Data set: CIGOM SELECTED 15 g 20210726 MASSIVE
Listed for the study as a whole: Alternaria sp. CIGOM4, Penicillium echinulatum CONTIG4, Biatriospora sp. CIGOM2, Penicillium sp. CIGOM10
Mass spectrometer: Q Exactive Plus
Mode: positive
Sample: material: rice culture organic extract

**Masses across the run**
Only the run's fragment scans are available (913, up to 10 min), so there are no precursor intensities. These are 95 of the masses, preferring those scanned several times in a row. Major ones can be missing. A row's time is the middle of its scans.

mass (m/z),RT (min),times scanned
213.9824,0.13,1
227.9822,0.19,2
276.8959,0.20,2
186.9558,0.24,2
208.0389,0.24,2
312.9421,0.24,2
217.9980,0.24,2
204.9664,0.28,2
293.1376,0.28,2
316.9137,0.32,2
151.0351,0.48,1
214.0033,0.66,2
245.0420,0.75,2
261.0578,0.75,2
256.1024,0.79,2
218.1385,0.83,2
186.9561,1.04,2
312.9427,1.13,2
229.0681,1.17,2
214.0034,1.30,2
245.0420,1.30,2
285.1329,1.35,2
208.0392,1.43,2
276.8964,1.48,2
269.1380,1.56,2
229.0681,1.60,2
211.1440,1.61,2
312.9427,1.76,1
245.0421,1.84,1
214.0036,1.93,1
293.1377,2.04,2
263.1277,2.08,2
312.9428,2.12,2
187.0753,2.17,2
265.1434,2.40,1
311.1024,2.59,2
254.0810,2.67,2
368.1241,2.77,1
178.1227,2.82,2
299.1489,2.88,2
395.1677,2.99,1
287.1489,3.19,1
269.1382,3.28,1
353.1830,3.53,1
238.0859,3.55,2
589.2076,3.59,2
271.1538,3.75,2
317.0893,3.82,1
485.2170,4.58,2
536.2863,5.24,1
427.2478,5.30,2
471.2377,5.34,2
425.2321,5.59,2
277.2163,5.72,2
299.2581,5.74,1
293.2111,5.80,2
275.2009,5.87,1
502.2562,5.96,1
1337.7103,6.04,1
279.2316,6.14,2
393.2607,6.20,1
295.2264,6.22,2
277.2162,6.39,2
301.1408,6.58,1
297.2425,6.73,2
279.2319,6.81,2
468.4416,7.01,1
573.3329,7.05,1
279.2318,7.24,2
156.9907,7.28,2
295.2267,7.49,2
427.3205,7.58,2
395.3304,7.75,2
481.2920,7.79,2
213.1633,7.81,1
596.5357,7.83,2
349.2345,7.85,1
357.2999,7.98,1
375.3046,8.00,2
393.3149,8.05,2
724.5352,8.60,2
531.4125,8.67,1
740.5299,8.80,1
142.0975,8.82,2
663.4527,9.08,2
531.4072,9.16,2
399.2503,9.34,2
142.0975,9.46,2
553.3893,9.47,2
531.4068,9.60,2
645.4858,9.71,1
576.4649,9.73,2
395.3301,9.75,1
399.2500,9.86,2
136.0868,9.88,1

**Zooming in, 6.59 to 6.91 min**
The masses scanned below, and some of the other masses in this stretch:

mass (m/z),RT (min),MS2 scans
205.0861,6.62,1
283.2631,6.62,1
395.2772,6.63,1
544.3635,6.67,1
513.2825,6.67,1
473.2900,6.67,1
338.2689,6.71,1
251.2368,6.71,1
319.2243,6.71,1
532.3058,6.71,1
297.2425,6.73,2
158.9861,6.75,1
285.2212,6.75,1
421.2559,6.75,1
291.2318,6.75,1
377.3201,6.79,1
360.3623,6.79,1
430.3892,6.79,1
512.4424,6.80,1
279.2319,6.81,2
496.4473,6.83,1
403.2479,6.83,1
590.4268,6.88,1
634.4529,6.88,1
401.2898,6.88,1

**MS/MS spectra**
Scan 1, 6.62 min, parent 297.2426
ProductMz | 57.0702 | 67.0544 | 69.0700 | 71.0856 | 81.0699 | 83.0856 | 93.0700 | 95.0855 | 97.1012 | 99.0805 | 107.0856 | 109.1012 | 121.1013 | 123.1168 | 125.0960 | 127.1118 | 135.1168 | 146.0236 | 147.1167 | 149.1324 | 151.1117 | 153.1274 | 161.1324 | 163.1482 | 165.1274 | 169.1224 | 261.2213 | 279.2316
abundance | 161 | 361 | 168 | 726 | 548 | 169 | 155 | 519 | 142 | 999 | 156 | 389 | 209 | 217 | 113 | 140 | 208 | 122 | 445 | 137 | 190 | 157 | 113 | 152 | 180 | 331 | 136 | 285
The ion is C18H33O3+.
Peak formulas, by exact mass: 279.2316 C18H31O2+; 261.2213 C18H29O+; 169.1224 C10H17O2+; 165.1274 C11H17O+; 163.1482 C12H19+; 161.1324 C12H17+; 153.1274 C10H17O+; 151.1117 C10H15O+; 149.1324 C11H17+; 147.1167 C11H15+; 135.1168 C10H15+; 127.1118 C8H15O+; 125.0960 C8H13O+; 123.1168 C9H15+; 121.1013 C9H13+; 109.1012 C8H13+; 107.0856 C8H11+; 99.0805 C6H11O+; 97.1012 C7H13+; 95.0855 C7H11+; 93.0700 C7H9+; 83.0856 C6H11+; 81.0699 C6H9+; 71.0856 C5H11+; 69.0700 C5H9+; 67.0544 C5H7+; 57.0702 C4H9+

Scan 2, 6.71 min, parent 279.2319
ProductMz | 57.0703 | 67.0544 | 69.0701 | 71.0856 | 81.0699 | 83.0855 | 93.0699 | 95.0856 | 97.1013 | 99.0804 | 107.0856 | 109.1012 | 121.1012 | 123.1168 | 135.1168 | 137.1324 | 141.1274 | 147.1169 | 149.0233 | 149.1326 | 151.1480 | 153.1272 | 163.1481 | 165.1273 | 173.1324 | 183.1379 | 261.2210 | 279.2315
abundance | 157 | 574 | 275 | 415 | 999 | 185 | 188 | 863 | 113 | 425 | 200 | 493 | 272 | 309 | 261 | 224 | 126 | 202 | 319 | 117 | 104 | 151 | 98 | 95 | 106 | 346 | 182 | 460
The ion is C18H31O2+. Class: Fatty Acyls.
Peak formulas, by exact mass: 279.2315 C18H31O2+ precursor; 261.2210 C18H29O+; 183.1379 C11H19O2+; 165.1273 C11H17O+; 163.1481 C12H19+; 153.1272 C10H17O+; 151.1480 C11H19+; 149.1326 C11H17+; 147.1169 C11H15+; 141.1274 C9H17O+; 137.1324 C10H17+; 135.1168 C10H15+; 123.1168 C9H15+; 121.1012 C9H13+; 109.1012 C8H13+; 107.0856 C8H11+; 99.0804 C6H11O+; 97.1013 C7H13+; 95.0856 C7H11+; 93.0699 C7H9+; 83.0855 C6H11+; 81.0699 C6H9+; 71.0856 C5H11+; 69.0701 C5H9+; 67.0544 C5H7+; 57.0703 C4H9+

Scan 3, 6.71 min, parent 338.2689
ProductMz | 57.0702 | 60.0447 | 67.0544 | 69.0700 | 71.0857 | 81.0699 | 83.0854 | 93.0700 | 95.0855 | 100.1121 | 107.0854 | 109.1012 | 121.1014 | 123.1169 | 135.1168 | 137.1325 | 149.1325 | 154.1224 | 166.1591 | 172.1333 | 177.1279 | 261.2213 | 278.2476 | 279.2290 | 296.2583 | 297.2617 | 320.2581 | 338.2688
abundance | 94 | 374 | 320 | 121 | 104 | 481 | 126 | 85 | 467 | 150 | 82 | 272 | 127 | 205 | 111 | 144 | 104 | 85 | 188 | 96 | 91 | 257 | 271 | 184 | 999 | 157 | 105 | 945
The ion is C20H36NO3+.
Peak formulas, by exact mass: 338.2688 C20H36NO3+ precursor; 320.2581 C20H34NO2+; 296.2583 C18H34NO2+; 278.2476 C18H32NO+; 261.2213 C18H29O+; 177.1279 C12H17O+; 172.1333 C9H18NO2+; 166.1591 C11H20N+; 154.1224 C9H16NO+; 149.1325 C11H17+; 137.1325 C10H17+; 135.1168 C10H15+; 123.1169 C9H15+; 121.1014 C9H13+; 109.1012 C8H13+; 107.0854 C8H11+; 100.1121 C6H14N+; 95.0855 C7H11+; 93.0700 C7H9+; 83.0854 C6H11+; 81.0699 C6H9+; 71.0857 C5H11+; 69.0700 C5H9+; 67.0544 C5H7+; 60.0447 C2H6NO+; 57.0702 C4H9+

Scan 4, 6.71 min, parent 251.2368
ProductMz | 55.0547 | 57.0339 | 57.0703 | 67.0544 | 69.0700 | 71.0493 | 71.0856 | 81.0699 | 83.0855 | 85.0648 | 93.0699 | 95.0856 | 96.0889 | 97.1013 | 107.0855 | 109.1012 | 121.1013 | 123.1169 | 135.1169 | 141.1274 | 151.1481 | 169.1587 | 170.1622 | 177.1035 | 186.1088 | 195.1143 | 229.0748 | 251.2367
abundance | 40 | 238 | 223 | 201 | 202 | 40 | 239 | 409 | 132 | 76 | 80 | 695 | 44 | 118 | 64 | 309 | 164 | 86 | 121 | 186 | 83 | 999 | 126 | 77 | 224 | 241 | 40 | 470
The ion is C17H31O+. Class: Organooxygen compounds.
Peak formulas, by exact mass: 251.2367 C17H31O+ precursor; 169.1587 C11H21O+; 151.1481 C11H19+; 141.1274 C9H17O+; 135.1169 C10H15+; 123.1169 C9H15+; 121.1013 C9H13+; 109.1012 C8H13+; 107.0855 C8H11+; 97.1013 C7H13+; 95.0856 C7H11+; 93.0699 C7H9+; 85.0648 C5H9O+; 83.0855 C6H11+; 81.0699 C6H9+; 71.0856 C5H11+; 71.0493 C4H7O+; 69.0700 C5H9+; 67.0544 C5H7+; 57.0703 C4H9+; 57.0339 C3H5O+; 55.0547 C4H7+

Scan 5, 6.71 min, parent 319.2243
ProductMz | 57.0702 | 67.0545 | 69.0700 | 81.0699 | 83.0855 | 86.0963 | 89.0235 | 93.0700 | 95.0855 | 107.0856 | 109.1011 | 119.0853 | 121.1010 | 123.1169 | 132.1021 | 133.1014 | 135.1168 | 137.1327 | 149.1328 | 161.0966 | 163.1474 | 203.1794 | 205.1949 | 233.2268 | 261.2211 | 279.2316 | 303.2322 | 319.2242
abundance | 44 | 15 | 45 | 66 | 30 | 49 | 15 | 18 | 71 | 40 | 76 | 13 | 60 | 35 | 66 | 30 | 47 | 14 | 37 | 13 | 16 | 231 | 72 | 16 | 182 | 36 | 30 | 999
By mass alone: 149.1328 C11H17+, 137.1327 C10H17+, 135.1168 C10H15+, 132.1021 C6H14NO2+, 123.1169 C9H15+, 121.1010 C9H13+, 119.0853 C9H11+, 109.1011 C8H13+, 107.0856 C8H11+, 95.0855 C7H11+, 93.0700 C7H9+, 89.0235 C3H5O3+, 86.0963 C5H12N+, 83.0855 C6H11+, 81.0699 C6H9+, 69.0700 C5H9+, 67.0545 C5H7+, 57.0702 C4H9+. Commonly read as 86.0963 (leucine or isoleucine immonium), though other structures fit.

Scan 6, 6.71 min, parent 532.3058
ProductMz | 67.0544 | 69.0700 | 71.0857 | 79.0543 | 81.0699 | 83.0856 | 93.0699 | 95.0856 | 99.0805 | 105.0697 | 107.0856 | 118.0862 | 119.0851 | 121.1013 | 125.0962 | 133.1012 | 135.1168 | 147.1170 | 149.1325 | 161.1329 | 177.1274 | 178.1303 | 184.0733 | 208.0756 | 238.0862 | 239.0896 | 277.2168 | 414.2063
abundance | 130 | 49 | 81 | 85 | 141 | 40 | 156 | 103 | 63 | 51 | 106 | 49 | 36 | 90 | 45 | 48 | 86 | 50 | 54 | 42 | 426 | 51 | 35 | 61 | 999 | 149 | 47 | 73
Candidate ion formulas, none certain: C33H42NO5+, score 0.65. Under C33H42NO5+: fragments: 414.2063 C27H28NO3+, 277.2168 C18H29O2+, 238.0862 C15H12NO2+, 208.0756 C14H10NO+, 177.1274 C12H17O+, 161.1329 C12H17+, 149.1325 C11H17+, 147.1170 C11H15+, 135.1168 C10H15+, 133.1012 C10H13+, 125.0962 C8H13O+, 121.1013 C9H13+, 118.0862 C5H12NO2+, 107.0856 C8H11+, 105.0697 C8H9+, 99.0805 C6H11O+, 95.0856 C7H11+, 93.0699 C7H9+, 81.0699 C6H9+, 79.0543 C6H7+, 71.0857 C5H11+, 69.0700 C5H9+, 67.0544 C5H7+.

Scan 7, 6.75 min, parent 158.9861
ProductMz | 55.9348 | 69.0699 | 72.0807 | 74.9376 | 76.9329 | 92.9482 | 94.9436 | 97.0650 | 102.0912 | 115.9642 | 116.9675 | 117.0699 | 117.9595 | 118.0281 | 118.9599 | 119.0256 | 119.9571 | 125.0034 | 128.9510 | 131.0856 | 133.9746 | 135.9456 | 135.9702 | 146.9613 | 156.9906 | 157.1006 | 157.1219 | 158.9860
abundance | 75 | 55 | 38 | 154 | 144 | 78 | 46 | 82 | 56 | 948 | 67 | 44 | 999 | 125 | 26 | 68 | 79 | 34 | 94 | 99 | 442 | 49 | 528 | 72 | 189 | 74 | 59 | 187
Reads as inorganic or metal-containing ion.

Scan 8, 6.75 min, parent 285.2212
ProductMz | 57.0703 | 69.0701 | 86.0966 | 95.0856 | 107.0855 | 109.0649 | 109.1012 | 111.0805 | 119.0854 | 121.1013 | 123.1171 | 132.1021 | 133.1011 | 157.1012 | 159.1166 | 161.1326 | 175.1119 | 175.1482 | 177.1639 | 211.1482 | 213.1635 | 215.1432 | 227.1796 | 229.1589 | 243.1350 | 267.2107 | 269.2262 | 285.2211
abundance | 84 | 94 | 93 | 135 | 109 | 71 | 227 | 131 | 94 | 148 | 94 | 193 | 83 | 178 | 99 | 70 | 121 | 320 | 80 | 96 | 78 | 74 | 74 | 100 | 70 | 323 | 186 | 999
Neutral losses: H2O to 267.2107, C4H8 to 229.1589. By mass alone: 161.1326 C12H17+, 159.1166 C12H15+, 157.1012 C12H13+, 133.1011 C10H13+, 123.1171 C9H15+, 121.1013 C9H13+, 119.0854 C9H11+, 111.0805 C7H11O+, 109.1012 C8H13+, 109.0649 C7H9O+, 107.0855 C8H11+, 95.0856 C7H11+, 69.0701 C5H9+, 57.0703 C4H9+.

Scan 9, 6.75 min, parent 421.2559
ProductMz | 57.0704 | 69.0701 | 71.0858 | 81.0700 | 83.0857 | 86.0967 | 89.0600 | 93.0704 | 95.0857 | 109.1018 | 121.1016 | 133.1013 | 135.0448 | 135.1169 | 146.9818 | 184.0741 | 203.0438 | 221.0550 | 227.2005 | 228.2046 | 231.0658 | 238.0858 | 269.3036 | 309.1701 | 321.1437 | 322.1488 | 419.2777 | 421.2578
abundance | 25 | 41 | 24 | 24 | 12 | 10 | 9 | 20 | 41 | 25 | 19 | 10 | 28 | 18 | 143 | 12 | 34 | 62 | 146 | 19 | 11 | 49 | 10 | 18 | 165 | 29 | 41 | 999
By mass alone: 135.1169 C10H15+, 133.1013 C10H13+, 121.1016 C9H13+, 95.0857 C7H11+, 93.0704 C7H9+, 89.0600 C4H9O2+, 86.0967 C5H12N+, 83.0857 C6H11+, 81.0700 C6H9+, 71.0858 C5H11+, 69.0701 C5H9+, 57.0704 C4H9+.

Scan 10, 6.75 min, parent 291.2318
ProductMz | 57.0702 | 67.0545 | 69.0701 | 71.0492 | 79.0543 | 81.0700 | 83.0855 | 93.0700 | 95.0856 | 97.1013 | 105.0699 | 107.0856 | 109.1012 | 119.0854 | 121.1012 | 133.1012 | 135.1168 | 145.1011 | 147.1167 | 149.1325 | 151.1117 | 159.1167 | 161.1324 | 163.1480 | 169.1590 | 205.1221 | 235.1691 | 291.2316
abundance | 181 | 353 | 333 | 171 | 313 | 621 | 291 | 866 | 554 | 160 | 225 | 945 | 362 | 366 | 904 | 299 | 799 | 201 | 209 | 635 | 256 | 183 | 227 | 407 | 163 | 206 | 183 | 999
The ion is C19H31O2+. Class: Fatty Acyls.
Peak formulas, by exact mass: 291.2316 C19H31O2+ precursor; 235.1691 C15H23O2+; 205.1221 C13H17O2+; 169.1590 C11H21O+; 163.1480 C12H19+; 161.1324 C12H17+; 159.1167 C12H15+; 151.1117 C10H15O+; 149.1325 C11H17+; 147.1167 C11H15+; 145.1011 C11H13+; 135.1168 C10H15+; 133.1012 C10H13+; 121.1012 C9H13+; 119.0854 C9H11+; 109.1012 C8H13+; 107.0856 C8H11+; 105.0699 C8H9+; 97.1013 C7H13+; 95.0856 C7H11+; 93.0700 C7H9+; 83.0855 C6H11+; 81.0700 C6H9+; 79.0543 C6H7+; 71.0492 C4H7O+; 69.0701 C5H9+; 67.0545 C5H7+; 57.0702 C4H9+

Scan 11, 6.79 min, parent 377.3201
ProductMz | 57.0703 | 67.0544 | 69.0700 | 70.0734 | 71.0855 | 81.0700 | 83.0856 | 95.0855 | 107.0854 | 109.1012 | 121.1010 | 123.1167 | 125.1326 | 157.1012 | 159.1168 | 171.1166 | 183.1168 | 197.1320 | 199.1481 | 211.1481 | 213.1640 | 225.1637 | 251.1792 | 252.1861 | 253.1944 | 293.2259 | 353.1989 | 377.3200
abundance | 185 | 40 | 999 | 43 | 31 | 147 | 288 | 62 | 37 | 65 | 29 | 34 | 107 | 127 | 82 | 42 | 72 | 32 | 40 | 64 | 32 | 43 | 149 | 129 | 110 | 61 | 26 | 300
The ion is C28H41+. Class: Steroids and steroid derivatives.
Peak formulas, by exact mass: 377.3200 C28H41+ precursor; 293.2259 C22H29+; 253.1944 C19H25+; 251.1792 C19H23+; 225.1637 C17H21+; 211.1481 C16H19+; 183.1168 C14H15+; 171.1166 C13H15+; 159.1168 C12H15+; 157.1012 C12H13+; 125.1326 C9H17+; 109.1012 C8H13+; 95.0855 C7H11+; 83.0856 C6H11+; 81.0700 C6H9+; 69.0700 C5H9+; 57.0703 C4H9+

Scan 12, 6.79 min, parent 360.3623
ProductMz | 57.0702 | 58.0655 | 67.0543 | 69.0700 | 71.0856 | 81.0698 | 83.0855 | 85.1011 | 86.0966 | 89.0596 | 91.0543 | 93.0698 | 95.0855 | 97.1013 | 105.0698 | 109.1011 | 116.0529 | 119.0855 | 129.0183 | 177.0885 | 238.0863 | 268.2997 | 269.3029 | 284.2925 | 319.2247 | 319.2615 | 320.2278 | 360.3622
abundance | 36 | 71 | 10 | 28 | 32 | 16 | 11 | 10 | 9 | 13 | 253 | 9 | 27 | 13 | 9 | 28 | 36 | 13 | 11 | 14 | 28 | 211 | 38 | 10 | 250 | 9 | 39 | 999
[M]+ of C25H46N; a weak lead is Cetalkonium, CCCCCCCCCCCCCCCC[N+](C)(C)Cc1ccccc1 or something close to it. Class: Benzene and substituted derivatives.
Peak formulas, by exact mass: 360.3622 C25H46N+ precursor; 268.2997 C18H38N+; 119.0855 C9H11+; 109.1011 C8H13+; 97.1013 C7H13+; 95.0855 C7H11+; 91.0543 C7H7+; 85.1011 C6H13+; 83.0855 C6H11+; 81.0698 C6H9+; 71.0856 C5H11+; 69.0700 C5H9+; 67.0543 C5H7+; 58.0655 C3H8N+; 57.0702 C4H9+

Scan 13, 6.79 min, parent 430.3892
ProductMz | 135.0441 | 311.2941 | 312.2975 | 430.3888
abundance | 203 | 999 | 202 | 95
[M]+ of C25H52NO4; a weak lead is bis(2-hydroxyethyl)-methyl-(2-octadecanoyloxyethyl)azanium, CCCCCCCCCCCCCCCCCC(=O)OCC[N+](C)(CCO)CCO or something close to it.
Peak formulas, by exact mass: 430.3888 C25H52NO4+ precursor; 311.2941 C20H39O2+

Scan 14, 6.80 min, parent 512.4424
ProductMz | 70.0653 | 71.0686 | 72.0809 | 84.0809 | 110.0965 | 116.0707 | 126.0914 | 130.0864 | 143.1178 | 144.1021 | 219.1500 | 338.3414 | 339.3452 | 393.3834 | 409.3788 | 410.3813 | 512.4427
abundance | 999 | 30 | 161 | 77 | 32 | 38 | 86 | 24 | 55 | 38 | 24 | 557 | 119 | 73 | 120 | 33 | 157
Tentative composition C29H58N3O4+.
Peak formulas, by exact mass: 512.4427 C29H58N3O4+ precursor; 409.3788 C25H49N2O2+; 393.3834 C25H49N2O+; 338.3414 C22H44NO+; 143.1178 C7H15N2O+; 126.0914 C7H12NO+; 84.0809 C5H10N+; 72.0809 C4H10N+; 70.0653 C4H8N+

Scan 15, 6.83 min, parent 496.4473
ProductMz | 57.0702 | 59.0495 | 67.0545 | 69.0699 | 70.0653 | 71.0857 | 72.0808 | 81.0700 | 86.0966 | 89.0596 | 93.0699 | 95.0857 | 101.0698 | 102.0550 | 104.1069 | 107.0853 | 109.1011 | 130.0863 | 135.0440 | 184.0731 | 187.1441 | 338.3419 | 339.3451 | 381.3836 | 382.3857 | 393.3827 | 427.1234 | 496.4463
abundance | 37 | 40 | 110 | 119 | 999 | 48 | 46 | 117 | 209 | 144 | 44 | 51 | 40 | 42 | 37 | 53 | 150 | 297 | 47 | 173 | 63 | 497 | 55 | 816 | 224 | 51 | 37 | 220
By mass alone: 130.0863 C6H12NO2+, 109.1011 C8H13+, 107.0853 C8H11+, 95.0857 C7H11+, 89.0596 C4H9O2+, 86.0966 C5H12N+, 81.0700 C6H9+, 70.0653 C4H8N+, 69.0699 C5H9+, 67.0545 C5H7+. Commonly read as 70.0653 (proline immonium), though other structures fit. Candidate ion formulas, none certain: C29H58N3O3+, score 0.39.

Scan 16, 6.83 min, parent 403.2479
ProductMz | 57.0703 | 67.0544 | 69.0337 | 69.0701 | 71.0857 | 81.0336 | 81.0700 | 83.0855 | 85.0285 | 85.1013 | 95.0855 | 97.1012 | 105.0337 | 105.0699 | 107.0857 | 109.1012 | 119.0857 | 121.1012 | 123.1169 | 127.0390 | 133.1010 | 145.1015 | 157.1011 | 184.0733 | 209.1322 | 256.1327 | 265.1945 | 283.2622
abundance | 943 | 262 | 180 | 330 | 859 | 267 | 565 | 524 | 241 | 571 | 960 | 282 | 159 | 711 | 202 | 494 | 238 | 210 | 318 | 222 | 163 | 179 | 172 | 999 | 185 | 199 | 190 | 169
Formula only (level 4): C24H34O5, [M+H]+.
Peak formulas, by exact mass: 265.1945 C20H25+; 209.1322 C16H17+; 157.1011 C12H13+; 145.1015 C11H13+; 133.1010 C10H13+; 127.0390 C6H7O3+; 123.1169 C9H15+; 121.1012 C9H13+; 119.0857 C9H11+; 109.1012 C8H13+; 107.0857 C8H11+; 105.0699 C8H9+; 105.0337 C7H5O+; 97.1012 C7H13+; 95.0855 C7H11+; 85.1013 C6H13+; 85.0285 C4H5O2+; 83.0855 C6H11+; 81.0700 C6H9+; 81.0336 C5H5O+; 71.0857 C5H11+; 69.0701 C5H9+; 69.0337 C4H5O+; 67.0544 C5H7+; 57.0703 C4H9+

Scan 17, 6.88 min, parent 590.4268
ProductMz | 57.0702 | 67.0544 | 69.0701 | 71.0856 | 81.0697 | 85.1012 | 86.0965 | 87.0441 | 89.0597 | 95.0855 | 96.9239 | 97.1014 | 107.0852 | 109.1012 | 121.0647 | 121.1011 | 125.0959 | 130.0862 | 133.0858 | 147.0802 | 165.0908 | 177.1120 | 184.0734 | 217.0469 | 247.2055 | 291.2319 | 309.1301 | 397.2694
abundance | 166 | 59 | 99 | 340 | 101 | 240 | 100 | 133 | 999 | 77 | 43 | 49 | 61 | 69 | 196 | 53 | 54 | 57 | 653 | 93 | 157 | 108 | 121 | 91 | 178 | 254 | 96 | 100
[M+NH4]+ of C31H56O9; a weak lead is CCCCCCCCCc1ccc(OCCOCCOCCOCCOCCOCCOCCOCCO)cc1 or something close to it. Class: Phenol ethers.
Peak formulas, by exact mass: 291.2319 C19H31O2+; 247.2055 C17H27O+; 165.0908 C10H13O2+; 147.0802 C10H11O+; 125.0959 C8H13O+; 121.1011 C9H13+; 121.0647 C8H9O+; 109.1012 C8H13+; 107.0852 C8H11+; 97.1014 C7H13+; 95.0855 C7H11+; 87.0441 C4H7O2+; 85.1012 C6H13+; 81.0697 C6H9+; 71.0856 C5H11+; 69.0701 C5H9+; 67.0544 C5H7+; 57.0702 C4H9+
Chance of each structure for C31H56O9 [M+NH4]+: CCCCCCCCCc1ccc(OCCOCCOCCOCCOCCOCCOCCOCCO)cc1 (0.42); CCCCCCC(C)(C)c1ccc(OCCOCCOCCOCCOCCOCCOCCOCCO)cc1 (0.07); CCC(C)CCC(CC)c1ccc(OCCOCCOCCOCCOCCOCCOCCOCCO)cc1 (0.03); none of these (0.48)

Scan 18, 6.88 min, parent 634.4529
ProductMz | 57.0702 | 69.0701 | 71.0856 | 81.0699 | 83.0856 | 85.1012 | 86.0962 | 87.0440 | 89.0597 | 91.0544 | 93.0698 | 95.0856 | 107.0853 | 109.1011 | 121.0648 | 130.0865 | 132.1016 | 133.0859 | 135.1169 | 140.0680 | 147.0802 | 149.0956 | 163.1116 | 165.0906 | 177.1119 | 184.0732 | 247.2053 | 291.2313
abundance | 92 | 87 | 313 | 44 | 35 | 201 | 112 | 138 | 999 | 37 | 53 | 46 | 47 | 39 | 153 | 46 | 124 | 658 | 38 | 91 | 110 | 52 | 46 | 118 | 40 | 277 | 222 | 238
The ion is C33H64NO10+.
Peak formulas, by exact mass: 291.2313 C19H31O2+; 247.2053 C17H27O+; 177.1119 C8H17O4+; 165.0906 C10H13O2+; 163.1116 C11H15O+; 149.0956 C10H13O+; 147.0802 C10H11O+; 133.0859 C6H13O3+; 121.0648 C8H9O+; 107.0853 C8H11+; 95.0856 C7H11+; 93.0698 C7H9+; 89.0597 C4H9O2+; 87.0440 C4H7O2+; 85.1012 C6H13+; 81.0699 C6H9+; 71.0856 C5H11+; 69.0701 C5H9+; 57.0702 C4H9+

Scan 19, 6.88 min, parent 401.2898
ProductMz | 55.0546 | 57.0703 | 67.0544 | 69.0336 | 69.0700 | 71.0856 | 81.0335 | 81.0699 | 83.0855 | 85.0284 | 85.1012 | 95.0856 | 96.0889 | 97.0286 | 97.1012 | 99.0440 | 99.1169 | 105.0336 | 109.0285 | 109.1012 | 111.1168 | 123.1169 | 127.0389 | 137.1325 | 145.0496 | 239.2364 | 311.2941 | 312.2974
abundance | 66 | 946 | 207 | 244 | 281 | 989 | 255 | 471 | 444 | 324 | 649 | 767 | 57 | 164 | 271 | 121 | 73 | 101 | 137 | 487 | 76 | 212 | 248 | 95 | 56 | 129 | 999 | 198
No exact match. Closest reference: Ascorbyl palmitate, CCCCCCCCCCCCCCCC(=O)OCC(O)C1OC(=O)C(O)=C1O ([M+H]+ 415.2690), shifted by -13.9793 (+H2 -O). Formula C22H40O6, [M+H]+. Likely change: a carbonyl reduced to CH2. The link is tentative.
Peak formulas, by exact mass: 239.2364 C16H31O+; 145.0496 C6H9O4+; 137.1325 C10H17+; 127.0389 C6H7O3+; 123.1169 C9H15+; 111.1168 C8H15+; 109.1012 C8H13+; 99.1169 C7H15+; 99.0440 C5H7O2+; 97.1012 C7H13+; 97.0286 C5H5O2+; 95.0856 C7H11+; 85.1012 C6H13+; 85.0284 C4H5O2+; 83.0855 C6H11+; 81.0699 C6H9+; 81.0335 C5H5O+; 71.0856 C5H11+; 69.0700 C5H9+; 69.0336 C4H5O+; 67.0544 C5H7+; 57.0703 C4H9+; 55.0546 C4H7+

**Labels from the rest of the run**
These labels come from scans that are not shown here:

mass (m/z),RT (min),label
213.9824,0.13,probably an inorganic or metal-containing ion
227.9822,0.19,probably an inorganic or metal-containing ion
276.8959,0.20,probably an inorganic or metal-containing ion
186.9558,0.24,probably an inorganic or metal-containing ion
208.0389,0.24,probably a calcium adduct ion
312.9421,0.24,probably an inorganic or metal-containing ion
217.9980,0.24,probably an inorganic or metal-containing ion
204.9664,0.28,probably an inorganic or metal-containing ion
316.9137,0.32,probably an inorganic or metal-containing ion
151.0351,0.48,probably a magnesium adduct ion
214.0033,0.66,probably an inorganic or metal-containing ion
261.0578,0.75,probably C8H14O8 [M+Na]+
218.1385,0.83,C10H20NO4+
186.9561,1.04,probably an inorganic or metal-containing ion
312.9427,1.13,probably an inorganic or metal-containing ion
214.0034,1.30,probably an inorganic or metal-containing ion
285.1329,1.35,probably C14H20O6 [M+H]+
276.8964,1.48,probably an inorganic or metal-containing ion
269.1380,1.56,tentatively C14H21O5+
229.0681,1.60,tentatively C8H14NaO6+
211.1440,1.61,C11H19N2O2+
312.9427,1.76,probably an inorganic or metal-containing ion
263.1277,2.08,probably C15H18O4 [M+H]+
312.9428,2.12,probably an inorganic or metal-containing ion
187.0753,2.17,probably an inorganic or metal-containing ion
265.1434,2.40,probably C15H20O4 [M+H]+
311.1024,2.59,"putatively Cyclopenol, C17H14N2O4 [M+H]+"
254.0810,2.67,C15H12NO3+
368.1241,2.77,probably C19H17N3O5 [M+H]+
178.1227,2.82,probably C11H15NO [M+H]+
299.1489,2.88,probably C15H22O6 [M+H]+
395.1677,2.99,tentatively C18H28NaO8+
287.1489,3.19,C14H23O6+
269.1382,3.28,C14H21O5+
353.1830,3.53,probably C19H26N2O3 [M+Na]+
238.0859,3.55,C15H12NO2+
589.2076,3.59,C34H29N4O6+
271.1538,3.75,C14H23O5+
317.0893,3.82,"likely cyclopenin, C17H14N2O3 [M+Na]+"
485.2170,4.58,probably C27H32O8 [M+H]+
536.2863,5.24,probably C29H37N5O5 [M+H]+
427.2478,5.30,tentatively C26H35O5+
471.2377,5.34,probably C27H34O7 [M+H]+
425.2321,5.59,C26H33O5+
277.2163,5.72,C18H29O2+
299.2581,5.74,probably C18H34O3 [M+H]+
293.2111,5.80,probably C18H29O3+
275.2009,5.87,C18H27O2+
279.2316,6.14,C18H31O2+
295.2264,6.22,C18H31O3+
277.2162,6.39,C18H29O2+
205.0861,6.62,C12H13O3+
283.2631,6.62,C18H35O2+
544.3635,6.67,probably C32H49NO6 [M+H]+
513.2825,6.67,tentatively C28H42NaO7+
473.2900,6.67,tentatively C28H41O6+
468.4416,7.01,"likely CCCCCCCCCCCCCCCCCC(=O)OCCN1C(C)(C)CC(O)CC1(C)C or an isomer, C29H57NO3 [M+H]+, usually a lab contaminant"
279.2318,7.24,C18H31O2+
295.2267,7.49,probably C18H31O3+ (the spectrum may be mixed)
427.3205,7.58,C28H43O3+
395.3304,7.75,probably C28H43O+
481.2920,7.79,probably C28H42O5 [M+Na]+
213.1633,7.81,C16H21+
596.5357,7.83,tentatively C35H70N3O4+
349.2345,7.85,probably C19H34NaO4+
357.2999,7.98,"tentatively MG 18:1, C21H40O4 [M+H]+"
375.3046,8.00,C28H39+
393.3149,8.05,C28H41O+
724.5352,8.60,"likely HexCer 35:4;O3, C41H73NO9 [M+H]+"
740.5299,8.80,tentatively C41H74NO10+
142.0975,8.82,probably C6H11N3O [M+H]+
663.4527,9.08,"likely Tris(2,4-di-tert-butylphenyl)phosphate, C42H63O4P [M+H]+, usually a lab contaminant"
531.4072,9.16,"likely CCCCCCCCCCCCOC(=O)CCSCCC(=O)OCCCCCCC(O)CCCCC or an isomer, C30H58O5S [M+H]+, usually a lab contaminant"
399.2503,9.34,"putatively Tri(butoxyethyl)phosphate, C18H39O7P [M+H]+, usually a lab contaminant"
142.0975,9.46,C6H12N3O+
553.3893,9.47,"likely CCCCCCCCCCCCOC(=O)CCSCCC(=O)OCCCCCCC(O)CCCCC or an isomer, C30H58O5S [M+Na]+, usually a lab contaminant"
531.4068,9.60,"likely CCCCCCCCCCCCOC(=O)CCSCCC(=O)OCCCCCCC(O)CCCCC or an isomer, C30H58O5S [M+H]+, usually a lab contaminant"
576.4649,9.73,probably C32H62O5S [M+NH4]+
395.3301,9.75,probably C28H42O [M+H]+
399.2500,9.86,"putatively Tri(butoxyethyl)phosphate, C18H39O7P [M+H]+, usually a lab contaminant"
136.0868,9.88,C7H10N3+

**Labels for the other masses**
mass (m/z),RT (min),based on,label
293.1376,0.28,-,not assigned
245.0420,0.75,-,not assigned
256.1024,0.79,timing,probably [M+NH4]+ of the molecule that gives 261.0578 (C8H14O8)
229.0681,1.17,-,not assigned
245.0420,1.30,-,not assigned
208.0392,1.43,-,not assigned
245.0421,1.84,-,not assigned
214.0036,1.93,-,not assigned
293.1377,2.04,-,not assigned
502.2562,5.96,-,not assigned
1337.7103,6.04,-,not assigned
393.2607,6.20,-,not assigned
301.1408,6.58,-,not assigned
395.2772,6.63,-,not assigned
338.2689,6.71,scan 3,C20H36NO3+
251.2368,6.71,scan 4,C17H31O+
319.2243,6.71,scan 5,not assigned
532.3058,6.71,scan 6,not assigned
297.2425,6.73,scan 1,C18H33O3+
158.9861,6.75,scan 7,probably an inorganic or metal-containing ion
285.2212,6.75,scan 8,not assigned
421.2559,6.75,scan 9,not assigned
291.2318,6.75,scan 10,C19H31O2+
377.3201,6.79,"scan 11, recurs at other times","C28H41+ (perhaps background, or a peak's tail)"
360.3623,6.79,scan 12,"tentatively Cetalkonium or an isomer, C25H46N [M]+, usually a lab contaminant"
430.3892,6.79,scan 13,"tentatively bis(2-hydroxyethyl)-methyl-(2-octadecanoyloxyethyl)azanium or an isomer, C25H52NO4 [M]+, usually a lab contaminant"
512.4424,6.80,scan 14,tentatively C29H58N3O4+
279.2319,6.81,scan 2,C18H31O2+
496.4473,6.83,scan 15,not assigned
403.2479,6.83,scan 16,probably C24H34O5 [M+H]+
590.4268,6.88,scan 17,"tentatively CCCCCCCCCc1ccc(OCCOCCOCCOCCOCCOCCOCCOCCO)cc1 or an isomer, C31H56O9 [M+NH4]+, usually a lab contaminant"
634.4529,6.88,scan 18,C33H64NO10+
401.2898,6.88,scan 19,probably C22H40O6 [M+H]+
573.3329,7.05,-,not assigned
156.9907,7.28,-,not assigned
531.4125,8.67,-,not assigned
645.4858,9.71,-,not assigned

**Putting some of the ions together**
- At 0.75 min, 2 masses probably come from one molecule, C8H14O8: 261.0578 [M+Na]+ and 256.1024 [M+NH4]+.